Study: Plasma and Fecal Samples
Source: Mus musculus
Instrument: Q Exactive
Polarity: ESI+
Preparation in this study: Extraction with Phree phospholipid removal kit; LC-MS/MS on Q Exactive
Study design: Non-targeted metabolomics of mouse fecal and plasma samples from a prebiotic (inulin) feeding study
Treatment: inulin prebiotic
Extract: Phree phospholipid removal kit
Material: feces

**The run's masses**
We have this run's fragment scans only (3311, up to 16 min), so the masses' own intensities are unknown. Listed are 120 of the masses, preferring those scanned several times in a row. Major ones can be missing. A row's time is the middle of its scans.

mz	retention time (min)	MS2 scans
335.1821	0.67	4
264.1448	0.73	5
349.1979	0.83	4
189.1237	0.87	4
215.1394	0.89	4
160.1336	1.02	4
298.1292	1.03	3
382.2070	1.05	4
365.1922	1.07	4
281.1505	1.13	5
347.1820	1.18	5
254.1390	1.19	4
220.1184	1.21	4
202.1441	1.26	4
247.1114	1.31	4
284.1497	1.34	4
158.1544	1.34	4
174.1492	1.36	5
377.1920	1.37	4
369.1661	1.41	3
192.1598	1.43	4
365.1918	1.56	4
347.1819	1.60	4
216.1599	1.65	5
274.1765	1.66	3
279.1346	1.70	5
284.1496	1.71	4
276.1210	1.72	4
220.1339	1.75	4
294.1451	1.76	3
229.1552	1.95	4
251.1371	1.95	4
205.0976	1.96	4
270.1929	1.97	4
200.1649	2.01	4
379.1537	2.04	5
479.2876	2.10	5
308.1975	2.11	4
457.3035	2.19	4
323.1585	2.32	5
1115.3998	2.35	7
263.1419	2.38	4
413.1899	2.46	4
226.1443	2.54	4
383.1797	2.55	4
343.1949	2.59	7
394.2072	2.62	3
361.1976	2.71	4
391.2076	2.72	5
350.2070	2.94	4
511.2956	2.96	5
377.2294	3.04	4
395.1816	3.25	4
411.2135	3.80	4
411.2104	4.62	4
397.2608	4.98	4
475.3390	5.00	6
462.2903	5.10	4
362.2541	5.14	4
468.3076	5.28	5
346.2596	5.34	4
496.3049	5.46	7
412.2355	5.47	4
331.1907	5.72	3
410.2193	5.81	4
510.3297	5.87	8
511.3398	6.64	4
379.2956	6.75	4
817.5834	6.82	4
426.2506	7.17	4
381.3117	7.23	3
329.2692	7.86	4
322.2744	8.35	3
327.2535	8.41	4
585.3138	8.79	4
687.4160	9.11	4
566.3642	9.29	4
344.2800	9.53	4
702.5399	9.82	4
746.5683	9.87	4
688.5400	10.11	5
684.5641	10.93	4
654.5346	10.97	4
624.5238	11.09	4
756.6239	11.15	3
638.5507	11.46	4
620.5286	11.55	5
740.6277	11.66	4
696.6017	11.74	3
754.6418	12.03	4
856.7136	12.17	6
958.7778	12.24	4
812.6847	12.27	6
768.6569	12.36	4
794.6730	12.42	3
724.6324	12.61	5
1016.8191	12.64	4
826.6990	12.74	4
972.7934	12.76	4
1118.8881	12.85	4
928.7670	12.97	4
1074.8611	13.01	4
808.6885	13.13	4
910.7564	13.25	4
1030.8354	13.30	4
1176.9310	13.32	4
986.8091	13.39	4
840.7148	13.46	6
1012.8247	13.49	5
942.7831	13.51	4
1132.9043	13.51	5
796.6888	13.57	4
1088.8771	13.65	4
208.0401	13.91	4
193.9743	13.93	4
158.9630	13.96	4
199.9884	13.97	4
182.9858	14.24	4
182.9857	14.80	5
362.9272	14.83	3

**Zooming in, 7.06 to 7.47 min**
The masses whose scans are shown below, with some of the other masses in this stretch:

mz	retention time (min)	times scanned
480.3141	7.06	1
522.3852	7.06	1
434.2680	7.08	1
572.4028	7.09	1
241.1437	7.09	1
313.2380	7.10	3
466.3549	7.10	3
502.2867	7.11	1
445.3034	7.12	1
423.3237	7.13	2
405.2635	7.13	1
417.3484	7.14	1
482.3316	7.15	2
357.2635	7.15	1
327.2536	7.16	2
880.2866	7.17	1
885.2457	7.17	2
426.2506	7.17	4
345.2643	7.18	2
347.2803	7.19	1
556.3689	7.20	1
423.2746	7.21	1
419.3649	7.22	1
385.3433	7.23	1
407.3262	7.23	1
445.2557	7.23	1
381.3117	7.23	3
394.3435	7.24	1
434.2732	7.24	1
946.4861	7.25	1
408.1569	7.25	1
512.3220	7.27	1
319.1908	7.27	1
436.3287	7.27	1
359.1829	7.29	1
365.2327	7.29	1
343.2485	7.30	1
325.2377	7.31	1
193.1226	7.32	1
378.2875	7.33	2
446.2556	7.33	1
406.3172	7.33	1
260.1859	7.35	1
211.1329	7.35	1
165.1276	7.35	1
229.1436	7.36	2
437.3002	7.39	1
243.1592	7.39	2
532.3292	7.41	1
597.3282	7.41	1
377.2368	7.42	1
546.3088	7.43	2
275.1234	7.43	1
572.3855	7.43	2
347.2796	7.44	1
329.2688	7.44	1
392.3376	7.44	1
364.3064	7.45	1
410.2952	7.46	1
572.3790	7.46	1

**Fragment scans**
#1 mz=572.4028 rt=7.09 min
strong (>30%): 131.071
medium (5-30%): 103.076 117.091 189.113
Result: Likely formula C27H54O11 ([M+NH4]+, ion C27H58NO11+). Confidence 0.99.
Fragment ions: m/z 189.113 C9H17O4+; m/z 131.071 C6H11O3+; m/z 117.091 C6H13O2+; m/z 103.076 C5H11O2+
Chance of each structure for C27H54O11 [M+NH4]+: CC(O)COC(C)COC(C)COC(C)COC(C)COC(C)COC(C)COC(C)COC(C)C(=O)O (in silico): 21%; CC(O)COC(C)COC(C)COC(C)C(=O)OC(C)COC(C)COC(C)COC(C)COC(C)CO: 6%; CC(O)COC(C)COC(C)COC(C)COC(C)COC(C)COC(C)COC(C)COCCC(=O)O: 4%; none of these: 69%

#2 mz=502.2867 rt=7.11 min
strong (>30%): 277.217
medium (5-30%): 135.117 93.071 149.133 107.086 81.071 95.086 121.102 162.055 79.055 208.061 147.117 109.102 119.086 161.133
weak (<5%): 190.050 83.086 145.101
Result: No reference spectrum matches. Formula candidates: C21H44NO12+ 0.84. Under C21H44NO12+: fragments: 277.217 C18H29O2+, 208.061 C10H10NO4+, 190.050 C10H8NO3+, 162.055 C9H8NO2+, 161.133 C12H17+, 149.133 C11H17+, 147.117 C11H15+, 145.101 C11H13+, 135.117 C10H15+, 121.102 C9H13+, 119.086 C9H11+, 109.102 C8H13+, 107.086 C8H11+, 95.086 C7H11+, 93.071 C7H9+, 83.086 C6H11+, 81.071 C6H9+, 79.055 C6H7+.

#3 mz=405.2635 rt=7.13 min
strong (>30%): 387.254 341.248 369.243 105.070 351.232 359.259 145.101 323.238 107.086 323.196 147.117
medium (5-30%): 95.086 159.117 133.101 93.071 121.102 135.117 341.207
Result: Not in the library, but it fragments like a known compound (CC(CCC(=O)O)C1CCC2C3C(=O)C(O)C4CC(O)CCC4(C)C3CCC12C) offset by -2.0157 = -H2. So [M+H]+ of C24H36O5. Treat the relationship as a lead only.
Fragment ions: m/z 387.254 C24H35O4+ loss of H2O; m/z 369.243 C24H33O3+ loss of 2 H2O; m/z 351.232 C24H31O2+ loss of 3 H2O; m/z 341.248 C23H33O2+ loss of CH2O2 + H2O; m/z 323.238 C23H31O+; m/z 159.117 C12H15+; m/z 147.117 C11H15+; m/z 145.101 C11H13+; m/z 135.117 C10H15+; m/z 133.101 C10H13+; m/z 121.102 C9H13+; m/z 107.086 C8H11+; m/z 105.070 C8H9+; m/z 95.086 C7H11+; m/z 93.071 C7H9+

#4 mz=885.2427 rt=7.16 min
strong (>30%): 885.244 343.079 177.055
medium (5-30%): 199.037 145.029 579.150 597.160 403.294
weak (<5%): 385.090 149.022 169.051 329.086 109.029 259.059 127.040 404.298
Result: [M+Na]+ of C40H46O21; a weak lead is COc1cc(C=CC(=O)OCC2OC(COC(C)=O)(OC3OC(COC(C)=O)C(O)C(OC(C)=O)C3OC(C)=O)C(OC(=O)C=Cc3ccc(O)c(OC)c3)C2O)ccc1O or something close to it. Confidence 0.53. Class: Carboxylic acids and derivatives.
Fragment ions: m/z 885.244 precursor; m/z 385.090 C18H18NaO8+; m/z 343.079 C16H16NaO7+; m/z 259.059 C12H12NaO5+; m/z 199.037 C10H8NaO3+; m/z 177.055 C10H9O3+; m/z 169.051 C8H9O4+; m/z 149.022 C6H6NaO3+; m/z 145.029 C9H5O2+; m/z 127.040 C6H7O3+; m/z 109.029 C6H5O2+

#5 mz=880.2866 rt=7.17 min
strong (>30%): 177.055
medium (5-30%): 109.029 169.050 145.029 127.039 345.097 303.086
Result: [M+NH4]+ of C40H46O21; a weak lead is COc1cc(C=CC(=O)OCC2OC(COC(C)=O)(OC3OC(COC(C)=O)C(O)C(OC(C)=O)C3OC(C)=O)C(OC(=O)C=Cc3ccc(O)c(OC)c3)C2O)ccc1O or something close to it. Confidence 0.53.
Fragment ions: m/z 345.097 C18H17O7+; m/z 303.086 C16H15O6+; m/z 177.055 C10H9O3+; m/z 169.050 C8H9O4+; m/z 145.029 C9H5O2+; m/z 127.039 C6H7O3+; m/z 109.029 C6H5O2+

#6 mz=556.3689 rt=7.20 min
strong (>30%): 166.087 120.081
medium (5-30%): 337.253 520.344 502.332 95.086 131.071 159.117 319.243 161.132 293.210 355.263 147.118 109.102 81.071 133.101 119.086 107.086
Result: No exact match. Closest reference: Met-bMCA, CSCCC(NC(=O)CCC(C)C1CCC2C3C(O)C(O)C4CC(O)CCC4(C)C3CCC12C)C(=O)O ([M+H]+ 540.3353), shifted by +16.0313 (+CH4). Likely C30H53NO6S, observed as [M+H]+. The link is tentative.
Fragment ions: m/z 166.087 C9H12NO2+; m/z 161.132 C12H17+; m/z 159.117 C12H15+; m/z 147.118 C11H15+; m/z 133.101 C10H13+; m/z 120.081 C8H10N+; m/z 119.086 C9H11+; m/z 109.102 C8H13+; m/z 95.086 C7H11+; m/z 81.071 C6H9+

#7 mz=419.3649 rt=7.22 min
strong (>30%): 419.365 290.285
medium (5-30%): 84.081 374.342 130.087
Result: Likely formula C26H46N2O2 ([M+H]+, ion C26H47N2O2+). Confidence 0.82. Class: Carboxylic acids and derivatives.
Fragment ions: m/z 419.365 precursor; m/z 374.342 C25H44NO+ loss of CH3NO; m/z 290.285 C20H36N+; m/z 130.087 C6H12NO2+; m/z 84.081 C5H10N+
Chance of each structure for C26H46N2O2 [M+H]+: CCCCCC=CCC=CCC=CCC=CCCCCNC(CCCCN)C(=O)O (in silico): 10%; CCCCCC=CCC=CCC=CCC=CCCCCNCCCCC(N)C(=O)O (in silico): 7%; none of these: 83%

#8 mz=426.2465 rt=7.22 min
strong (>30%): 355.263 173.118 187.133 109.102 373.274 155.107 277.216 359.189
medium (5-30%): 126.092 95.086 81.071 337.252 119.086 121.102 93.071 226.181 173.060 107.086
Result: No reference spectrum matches. No confident formula. Fragments with one fitting formula: 126.092 C7H12NO+, 121.102 C9H13+, 119.086 C9H11+, 109.102 C8H13+, 107.086 C8H11+, 95.086 C7H11+, 93.071 C7H9+, 81.071 C6H9+.

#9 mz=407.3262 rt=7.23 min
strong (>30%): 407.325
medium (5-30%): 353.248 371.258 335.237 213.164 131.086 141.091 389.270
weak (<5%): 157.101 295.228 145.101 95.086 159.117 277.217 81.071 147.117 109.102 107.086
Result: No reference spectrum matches. No confident formula. Fragments with one fitting formula: 159.117 C12H15+, 157.101 C12H13+, 147.117 C11H15+, 145.101 C11H13+, 131.086 C10H11+, 109.102 C8H13+, 107.086 C8H11+, 95.086 C7H11+, 81.071 C6H9+.

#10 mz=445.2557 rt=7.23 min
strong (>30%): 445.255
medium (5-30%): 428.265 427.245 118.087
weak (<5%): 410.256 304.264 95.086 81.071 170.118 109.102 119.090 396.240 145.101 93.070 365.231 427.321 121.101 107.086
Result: Composition C24H38NaO6+; not identified further. This ion alone may not settle the call.

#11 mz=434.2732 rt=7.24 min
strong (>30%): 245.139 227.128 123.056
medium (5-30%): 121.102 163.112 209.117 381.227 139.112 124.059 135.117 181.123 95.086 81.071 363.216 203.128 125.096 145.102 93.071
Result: Likely formula C21H36O8 ([M+NH4]+, ion C21H40NO8+). Confidence 0.89.
Fragment ions: m/z 381.227 C21H33O6+ loss of 2 H2O + NH3; m/z 363.216 C21H31O5+; m/z 245.139 C12H21O5+; m/z 227.128 C12H19O4+; m/z 209.117 C12H17O3+; m/z 203.128 C10H19O4+; m/z 181.123 C11H17O2+; m/z 163.112 C11H15O+; m/z 145.102 C11H13+; m/z 139.112 C9H15O+; m/z 135.117 C10H15+; m/z 125.096 C8H13O+; m/z 121.102 C9H13+; m/z 95.086 C7H11+; m/z 93.071 C7H9+; m/z 81.071 C6H9+

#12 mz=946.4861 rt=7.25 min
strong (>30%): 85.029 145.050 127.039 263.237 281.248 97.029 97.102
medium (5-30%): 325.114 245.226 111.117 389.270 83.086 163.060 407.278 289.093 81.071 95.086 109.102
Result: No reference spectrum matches. No confident formula. Fragments with one fitting formula: 127.039 C6H7O3+, 111.117 C8H15+, 109.102 C8H13+, 97.102 C7H13+, 97.029 C5H5O2+, 95.086 C7H11+, 85.029 C4H5O2+, 83.086 C6H11+, 81.071 C6H9+.

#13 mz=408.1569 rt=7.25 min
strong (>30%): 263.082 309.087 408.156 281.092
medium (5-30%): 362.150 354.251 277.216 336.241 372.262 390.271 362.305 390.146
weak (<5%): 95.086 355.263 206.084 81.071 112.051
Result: Likely formula C22H21N3O5 ([M+H]+, ion C22H22N3O5+). Confidence 0.92.
Fragment ions: m/z 408.156 precursor; m/z 390.146 C22H20N3O4+ loss of H2O; m/z 362.150 C21H20N3O3+ loss of CH2O2; m/z 309.087 C17H13N2O4+ loss of C5H9NO; m/z 281.092 C16H13N2O3+; m/z 263.082 C16H11N2O2+; m/z 112.051 C4H6N3O+; m/z 95.086 C7H11+; m/z 81.071 C6H9+
Chance of each structure for C22H21N3O5 [M+H]+: CC(C)C(NC(=O)c1cc2c([nH]c3ccccc32)c(-c2ccc(CO)o2)n1)C(=O)O (in silico): 23%; none of these: 77%

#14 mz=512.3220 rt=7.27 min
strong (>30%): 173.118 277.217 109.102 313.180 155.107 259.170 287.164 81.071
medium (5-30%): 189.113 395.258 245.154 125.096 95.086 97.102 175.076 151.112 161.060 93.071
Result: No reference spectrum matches. No confident formula. Fragments with one fitting formula: 125.096 C8H13O+, 109.102 C8H13+, 97.102 C7H13+, 95.086 C7H11+, 93.071 C7H9+, 81.071 C6H9+.

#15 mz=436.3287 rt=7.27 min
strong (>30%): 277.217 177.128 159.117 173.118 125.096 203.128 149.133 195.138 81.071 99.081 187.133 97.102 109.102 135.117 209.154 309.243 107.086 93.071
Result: Likely formula C22H42O7 ([M+NH4]+, ion C22H46NO7+). Confidence 0.85.
Fragment ions: m/z 309.243 C19H33O3+; m/z 209.154 C13H21O2+; m/z 203.128 C10H19O4+; m/z 195.138 C12H19O2+; m/z 187.133 C10H19O3+; m/z 177.128 C12H17O+; m/z 173.118 C9H17O3+; m/z 159.117 C12H15+; m/z 149.133 C11H17+; m/z 135.117 C10H15+; m/z 125.096 C8H13O+; m/z 109.102 C8H13+; m/z 107.086 C8H11+; m/z 99.081 C6H11O+; m/z 97.102 C7H13+; m/z 93.071 C7H9+; m/z 81.071 C6H9+

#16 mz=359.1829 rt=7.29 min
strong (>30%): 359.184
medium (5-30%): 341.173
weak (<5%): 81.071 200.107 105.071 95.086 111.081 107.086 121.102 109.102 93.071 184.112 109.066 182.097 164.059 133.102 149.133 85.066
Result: Tentative composition C19H28NaO5+. Confidence 0.79.
Fragment ions: m/z 359.184 precursor; m/z 341.173 C19H26NaO4+ loss of H2O; m/z 149.133 C11H17+; m/z 133.102 C10H13+; m/z 121.102 C9H13+; m/z 111.081 C7H11O+; m/z 109.102 C8H13+; m/z 109.066 C7H9O+; m/z 107.086 C8H11+; m/z 105.071 C8H9+; m/z 95.086 C7H11+; m/z 93.071 C7H9+; m/z 85.066 C5H9O+; m/z 81.071 C6H9+

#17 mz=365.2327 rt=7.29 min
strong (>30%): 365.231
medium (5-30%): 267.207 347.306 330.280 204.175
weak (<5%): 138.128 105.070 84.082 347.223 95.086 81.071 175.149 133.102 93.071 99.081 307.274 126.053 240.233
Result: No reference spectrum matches. No confident formula. Precursor loses H2O to 347.223. Fragments with one fitting formula: 138.128 C9H16N+, 133.102 C10H13+, 105.070 C8H9+, 99.081 C6H11O+, 95.086 C7H11+, 93.071 C7H9+, 84.082 C5H10N+, 81.071 C6H9+.

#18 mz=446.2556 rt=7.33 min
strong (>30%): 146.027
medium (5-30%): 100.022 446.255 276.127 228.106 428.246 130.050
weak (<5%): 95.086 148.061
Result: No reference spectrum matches. Formula candidates: C22H40NO6S+ 0.44. Fragments with one fitting formula: 130.050 C5H8NO3+.

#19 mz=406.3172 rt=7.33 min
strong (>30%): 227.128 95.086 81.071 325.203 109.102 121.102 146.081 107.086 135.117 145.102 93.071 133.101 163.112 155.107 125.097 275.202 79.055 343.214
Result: Tentative composition C21H44NO6+. This ion alone may not settle the call. Confidence 0.70.
Fragment ions: m/z 275.202 C18H27O2+; m/z 163.112 C11H15O+; m/z 155.107 C9H15O2+; m/z 146.081 C6H12NO3+; m/z 145.102 C11H13+; m/z 135.117 C10H15+; m/z 133.101 C10H13+; m/z 125.097 C8H13O+; m/z 121.102 C9H13+; m/z 109.102 C8H13+; m/z 107.086 C8H11+; m/z 95.086 C7H11+; m/z 93.071 C7H9+; m/z 81.071 C6H9+; m/z 79.055 C6H7+

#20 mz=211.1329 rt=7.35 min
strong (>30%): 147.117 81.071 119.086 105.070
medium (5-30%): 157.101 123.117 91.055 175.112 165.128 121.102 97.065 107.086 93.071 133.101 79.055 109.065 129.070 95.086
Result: Tentatively the lipid FA 12:2;O2 (C12H20O4, [M+H-H2O]+). Confidence 0.50.
Fragment ions: m/z 175.112 C12H15O+ loss of 2 H2O; m/z 165.128 C11H17O+ loss of CH2O2; m/z 157.101 C12H13+ loss of 3 H2O; m/z 147.117 C11H15+ loss of CH2O2 + H2O; m/z 133.101 C10H13+ loss of C2H6O3; m/z 129.070 C10H9+; m/z 123.117 C9H15+ loss of C3H4O3; m/z 121.102 C9H13+ loss of C3H6O3; m/z 119.086 C9H11+ loss of C3H8O3; m/z 109.065 C7H9O+; m/z 107.086 C8H11+; m/z 105.070 C8H9+; m/z 97.065 C6H9O+; m/z 95.086 C7H11+; m/z 93.071 C7H9+; m/z 91.055 C7H7+; m/z 81.071 C6H9+; m/z 79.055 C6H7+

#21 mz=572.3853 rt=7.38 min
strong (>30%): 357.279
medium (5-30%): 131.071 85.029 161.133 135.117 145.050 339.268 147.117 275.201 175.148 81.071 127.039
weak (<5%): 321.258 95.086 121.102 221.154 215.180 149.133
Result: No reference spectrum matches. No confident formula. Fragments with one fitting formula: 161.133 C12H17+, 147.117 C11H15+, 135.117 C10H15+, 131.071 C6H11O3+, 127.039 C6H7O3+, 85.029 C4H5O2+, 81.071 C6H9+.

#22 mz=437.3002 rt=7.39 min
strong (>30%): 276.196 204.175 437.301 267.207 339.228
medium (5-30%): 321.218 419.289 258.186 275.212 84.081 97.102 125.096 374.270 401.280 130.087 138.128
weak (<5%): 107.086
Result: Tentative composition C24H41N2O5+. Confidence 0.64.
Fragment ions: m/z 437.301 precursor; m/z 401.280 C24H37N2O3+ loss of 2 H2O; m/z 374.270 C23H36NO3+ loss of CH5NO2; m/z 339.228 C18H31N2O4+ loss of C6H10O; m/z 321.218 C18H29N2O3+; m/z 276.196 C17H26NO2+; m/z 275.212 C17H27N2O+; m/z 267.207 C15H27N2O2+; m/z 258.186 C17H24NO+; m/z 204.175 C14H22N+; m/z 138.128 C9H16N+; m/z 130.087 C6H12NO2+; m/z 125.096 C8H13O+; m/z 107.086 C8H11+; m/z 97.102 C7H13+; m/z 84.081 C5H10N+

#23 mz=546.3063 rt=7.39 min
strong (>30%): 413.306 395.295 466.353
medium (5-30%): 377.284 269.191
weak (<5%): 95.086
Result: Composition C27H48NO8S+; not identified further.

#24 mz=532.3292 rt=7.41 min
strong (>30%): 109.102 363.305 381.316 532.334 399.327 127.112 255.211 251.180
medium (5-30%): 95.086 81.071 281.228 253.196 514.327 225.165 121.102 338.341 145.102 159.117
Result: Tentative composition C27H50NO7S+. Confidence 0.54.
Fragment ions: m/z 532.334 precursor; m/z 281.228 C21H29+; m/z 255.211 C19H27+; m/z 253.196 C19H25+; m/z 251.180 C19H23+; m/z 225.165 C17H21+; m/z 159.117 C12H15+; m/z 145.102 C11H13+; m/z 127.112 C8H15O+; m/z 121.102 C9H13+; m/z 109.102 C8H13+; m/z 95.086 C7H11+; m/z 81.071 C6H9+

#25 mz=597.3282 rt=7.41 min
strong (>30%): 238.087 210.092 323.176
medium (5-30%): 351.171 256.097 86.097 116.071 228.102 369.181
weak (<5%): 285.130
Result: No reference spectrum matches. No confident formula. Fragments with one fitting formula: 116.071 C5H10NO2+, 86.097 C5H12N+.

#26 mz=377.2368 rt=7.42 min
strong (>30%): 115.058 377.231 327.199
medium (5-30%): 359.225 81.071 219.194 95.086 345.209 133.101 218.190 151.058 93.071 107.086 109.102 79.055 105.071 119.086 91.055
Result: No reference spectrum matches. Formula candidates: C19H37O5S+ 0.22. Fragments with one fitting formula: 133.101 C10H13+, 119.086 C9H11+, 109.102 C8H13+, 107.086 C8H11+, 105.071 C8H9+, 95.086 C7H11+, 93.071 C7H9+, 91.055 C7H7+, 81.071 C6H9+, 79.055 C6H7+.

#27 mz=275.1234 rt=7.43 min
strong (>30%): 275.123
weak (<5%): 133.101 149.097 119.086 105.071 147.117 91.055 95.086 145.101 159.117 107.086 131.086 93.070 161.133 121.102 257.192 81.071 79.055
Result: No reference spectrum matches. Formula candidates: C11H19N2O6+ 0.26. Fragments with one fitting formula: 161.133 C12H17+, 159.117 C12H15+, 149.097 C10H13O+, 147.117 C11H15+, 145.101 C11H13+, 133.101 C10H13+, 131.086 C10H11+, 121.102 C9H13+, 119.086 C9H11+, 107.086 C8H11+, 105.071 C8H9+, 95.086 C7H11+, 93.070 C7H9+, 91.055 C7H7+, 81.071 C6H9+, 79.055 C6H7+. Commonly read as 91.055 (benzyl or tropylium), though other structures fit.

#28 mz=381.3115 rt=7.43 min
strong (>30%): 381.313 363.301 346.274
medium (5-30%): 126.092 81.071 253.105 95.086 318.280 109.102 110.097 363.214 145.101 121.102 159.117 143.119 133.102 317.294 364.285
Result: Composition C22H41N2O3+; not identified further. A better scan would help confirm this. Confidence 0.96.
Fragment ions: m/z 381.313 precursor; m/z 364.285 C22H38NO3+ loss of NH3; m/z 363.301 C22H39N2O2+ loss of H2O; m/z 346.274 C22H36NO2+ loss of H2O + NH3; m/z 318.280 C21H36NO+ loss of CH5NO2; m/z 159.117 C12H15+; m/z 145.101 C11H13+; m/z 143.119 C7H15N2O+; m/z 133.102 C10H13+; m/z 126.092 C7H12NO+; m/z 121.102 C9H13+; m/z 110.097 C7H12N+; m/z 109.102 C8H13+; m/z 95.086 C7H11+; m/z 81.071 C6H9+

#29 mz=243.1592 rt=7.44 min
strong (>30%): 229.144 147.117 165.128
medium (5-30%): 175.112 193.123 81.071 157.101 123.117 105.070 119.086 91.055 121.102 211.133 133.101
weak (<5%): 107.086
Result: Tentatively the lipid FA 12:2;O2 methyl ester (C13H22O4, [M+H]+). Confidence 0.55.
Fragment ions: m/z 229.144 C12H21O4+ loss of CH2; m/z 211.133 C12H19O3+ loss of CH4O; m/z 193.123 C12H17O2+; m/z 175.112 C12H15O+; m/z 165.128 C11H17O+ loss of C2H6O3; m/z 157.101 C12H13+; m/z 147.117 C11H15+; m/z 133.101 C10H13+; m/z 123.117 C9H15+; m/z 121.102 C9H13+; m/z 119.086 C9H11+; m/z 107.086 C8H11+; m/z 105.070 C8H9+; m/z 91.055 C7H7+; m/z 81.071 C6H9+

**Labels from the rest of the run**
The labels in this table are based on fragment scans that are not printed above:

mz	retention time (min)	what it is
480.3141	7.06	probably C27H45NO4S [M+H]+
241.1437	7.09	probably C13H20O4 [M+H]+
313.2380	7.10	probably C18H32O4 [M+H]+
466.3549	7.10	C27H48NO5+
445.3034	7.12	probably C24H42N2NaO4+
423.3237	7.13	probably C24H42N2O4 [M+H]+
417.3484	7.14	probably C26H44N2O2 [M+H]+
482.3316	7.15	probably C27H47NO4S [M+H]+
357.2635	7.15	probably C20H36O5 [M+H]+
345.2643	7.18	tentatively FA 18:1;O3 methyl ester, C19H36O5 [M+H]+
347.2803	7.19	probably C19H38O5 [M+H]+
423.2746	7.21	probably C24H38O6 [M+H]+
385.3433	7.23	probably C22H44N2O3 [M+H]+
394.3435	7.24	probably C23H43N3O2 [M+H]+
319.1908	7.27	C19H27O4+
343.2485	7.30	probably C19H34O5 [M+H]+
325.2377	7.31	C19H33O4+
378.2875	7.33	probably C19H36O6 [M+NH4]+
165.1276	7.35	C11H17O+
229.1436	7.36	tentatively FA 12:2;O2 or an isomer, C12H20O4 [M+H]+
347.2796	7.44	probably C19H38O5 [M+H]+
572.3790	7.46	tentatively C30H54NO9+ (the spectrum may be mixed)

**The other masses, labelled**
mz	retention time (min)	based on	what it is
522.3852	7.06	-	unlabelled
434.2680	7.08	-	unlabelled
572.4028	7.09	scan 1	probably C27H54O11 [M+NH4]+
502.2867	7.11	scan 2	unlabelled
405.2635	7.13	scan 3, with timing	probably [M+H-H2O]+ of the molecule that gives 423.2746 (C24H38O6)
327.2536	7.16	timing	probably [M+H-H2O]+ of the molecule that gives 345.2643 (tentatively FA 18:1;O3 methyl ester)
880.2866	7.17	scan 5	tentatively COc1cc(C=CC(=O)OCC2OC(COC(C)=O)(OC3OC(COC(C)=O)C(O)C(OC(C)=O)C3OC(C)=O)C(OC(=O)C=Cc3ccc(O)c(OC)c3)C2O)ccc1O or an isomer, C40H46O21 [M+NH4]+
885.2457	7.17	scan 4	tentatively COc1cc(C=CC(=O)OCC2OC(COC(C)=O)(OC3OC(COC(C)=O)C(O)C(OC(C)=O)C3OC(C)=O)C(OC(=O)C=Cc3ccc(O)c(OC)c3)C2O)ccc1O or an isomer, C40H46O21 [M+Na]+
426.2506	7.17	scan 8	unlabelled
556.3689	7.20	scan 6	probably C30H53NO6S [M+H]+
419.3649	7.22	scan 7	probably C26H46N2O2 [M+H]+
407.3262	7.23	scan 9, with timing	probably [M+Na]+ of the molecule that gives 385.3433 (C22H44N2O3)
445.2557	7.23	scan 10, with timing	probably [M+Na]+ of the molecule that gives 423.2746 (C24H38O6)
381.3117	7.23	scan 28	probably C22H41N2O3+
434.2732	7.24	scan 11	probably C21H36O8 [M+NH4]+
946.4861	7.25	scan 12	unlabelled
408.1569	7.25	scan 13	probably C22H21N3O5 [M+H]+
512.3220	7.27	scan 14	unlabelled
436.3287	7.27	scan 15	probably C22H42O7 [M+NH4]+
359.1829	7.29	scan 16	tentatively C19H28NaO5+
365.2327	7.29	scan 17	unlabelled
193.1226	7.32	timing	probably [M+H-2H2O]+ of the molecule that gives 229.1436 (tentatively FA 12:2;O2 or an isomer)
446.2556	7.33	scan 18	unlabelled
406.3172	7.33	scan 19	tentatively C21H44NO6+
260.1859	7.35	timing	probably [M+NH4]+ of the molecule that gives 243.1592 (tentatively FA 12:2;O2 methyl ester)
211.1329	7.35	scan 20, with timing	probably [M+H-H2O]+ of the molecule that gives 229.1436 (tentatively FA 12:2;O2 or an isomer)
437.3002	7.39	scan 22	tentatively C24H41N2O5+
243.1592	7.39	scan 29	tentatively FA 12:2;O2 methyl ester, C13H22O4 [M+H]+
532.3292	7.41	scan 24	tentatively C27H50NO7S+
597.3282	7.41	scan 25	unlabelled
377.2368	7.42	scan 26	unlabelled
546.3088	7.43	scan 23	probably C27H48NO8S+
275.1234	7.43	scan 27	unlabelled
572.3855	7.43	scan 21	unlabelled
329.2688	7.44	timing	probably [M+H-H2O]+ of the molecule that gives 347.2796 (C19H38O5)
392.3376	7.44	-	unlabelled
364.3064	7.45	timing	probably [M+NH4]+ of the molecule that gives 347.2796 (C19H38O5)
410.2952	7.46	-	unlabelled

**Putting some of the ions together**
- At 7.18 min, 2 masses probably come from one molecule, tentatively FA 18:1;O3 methyl ester (C19H36O5): 345.2643 [M+H]+ and 327.2536 [M+H-H2O]+.
- At 7.21 min, 3 masses probably come from one molecule, C24H38O6: 423.2746 [M+H]+, 445.2557 [M+Na]+ and 405.2635 [M+H-H2O]+.
- At 7.23 min, 2 masses probably come from one molecule, C22H44N2O3: 385.3433 [M+H]+ and 407.3262 [M+Na]+.
- At 7.36 min, 3 masses probably come from one molecule, tentatively FA 12:2;O2 or an isomer (C12H20O4): 229.1436 [M+H]+, 211.1329 [M+H-H2O]+ and 193.1226 [M+H-2H2O]+.
- At 7.39 min, 2 masses probably come from one molecule, tentatively FA 12:2;O2 methyl ester (C13H22O4): 243.1592 [M+H]+ and 260.1859 [M+NH4]+.
- At 7.44 min, 3 masses probably come from one molecule, C19H38O5: 347.2796 [M+H]+, 364.3064 [M+NH4]+ and 329.2688 [M+H-H2O]+.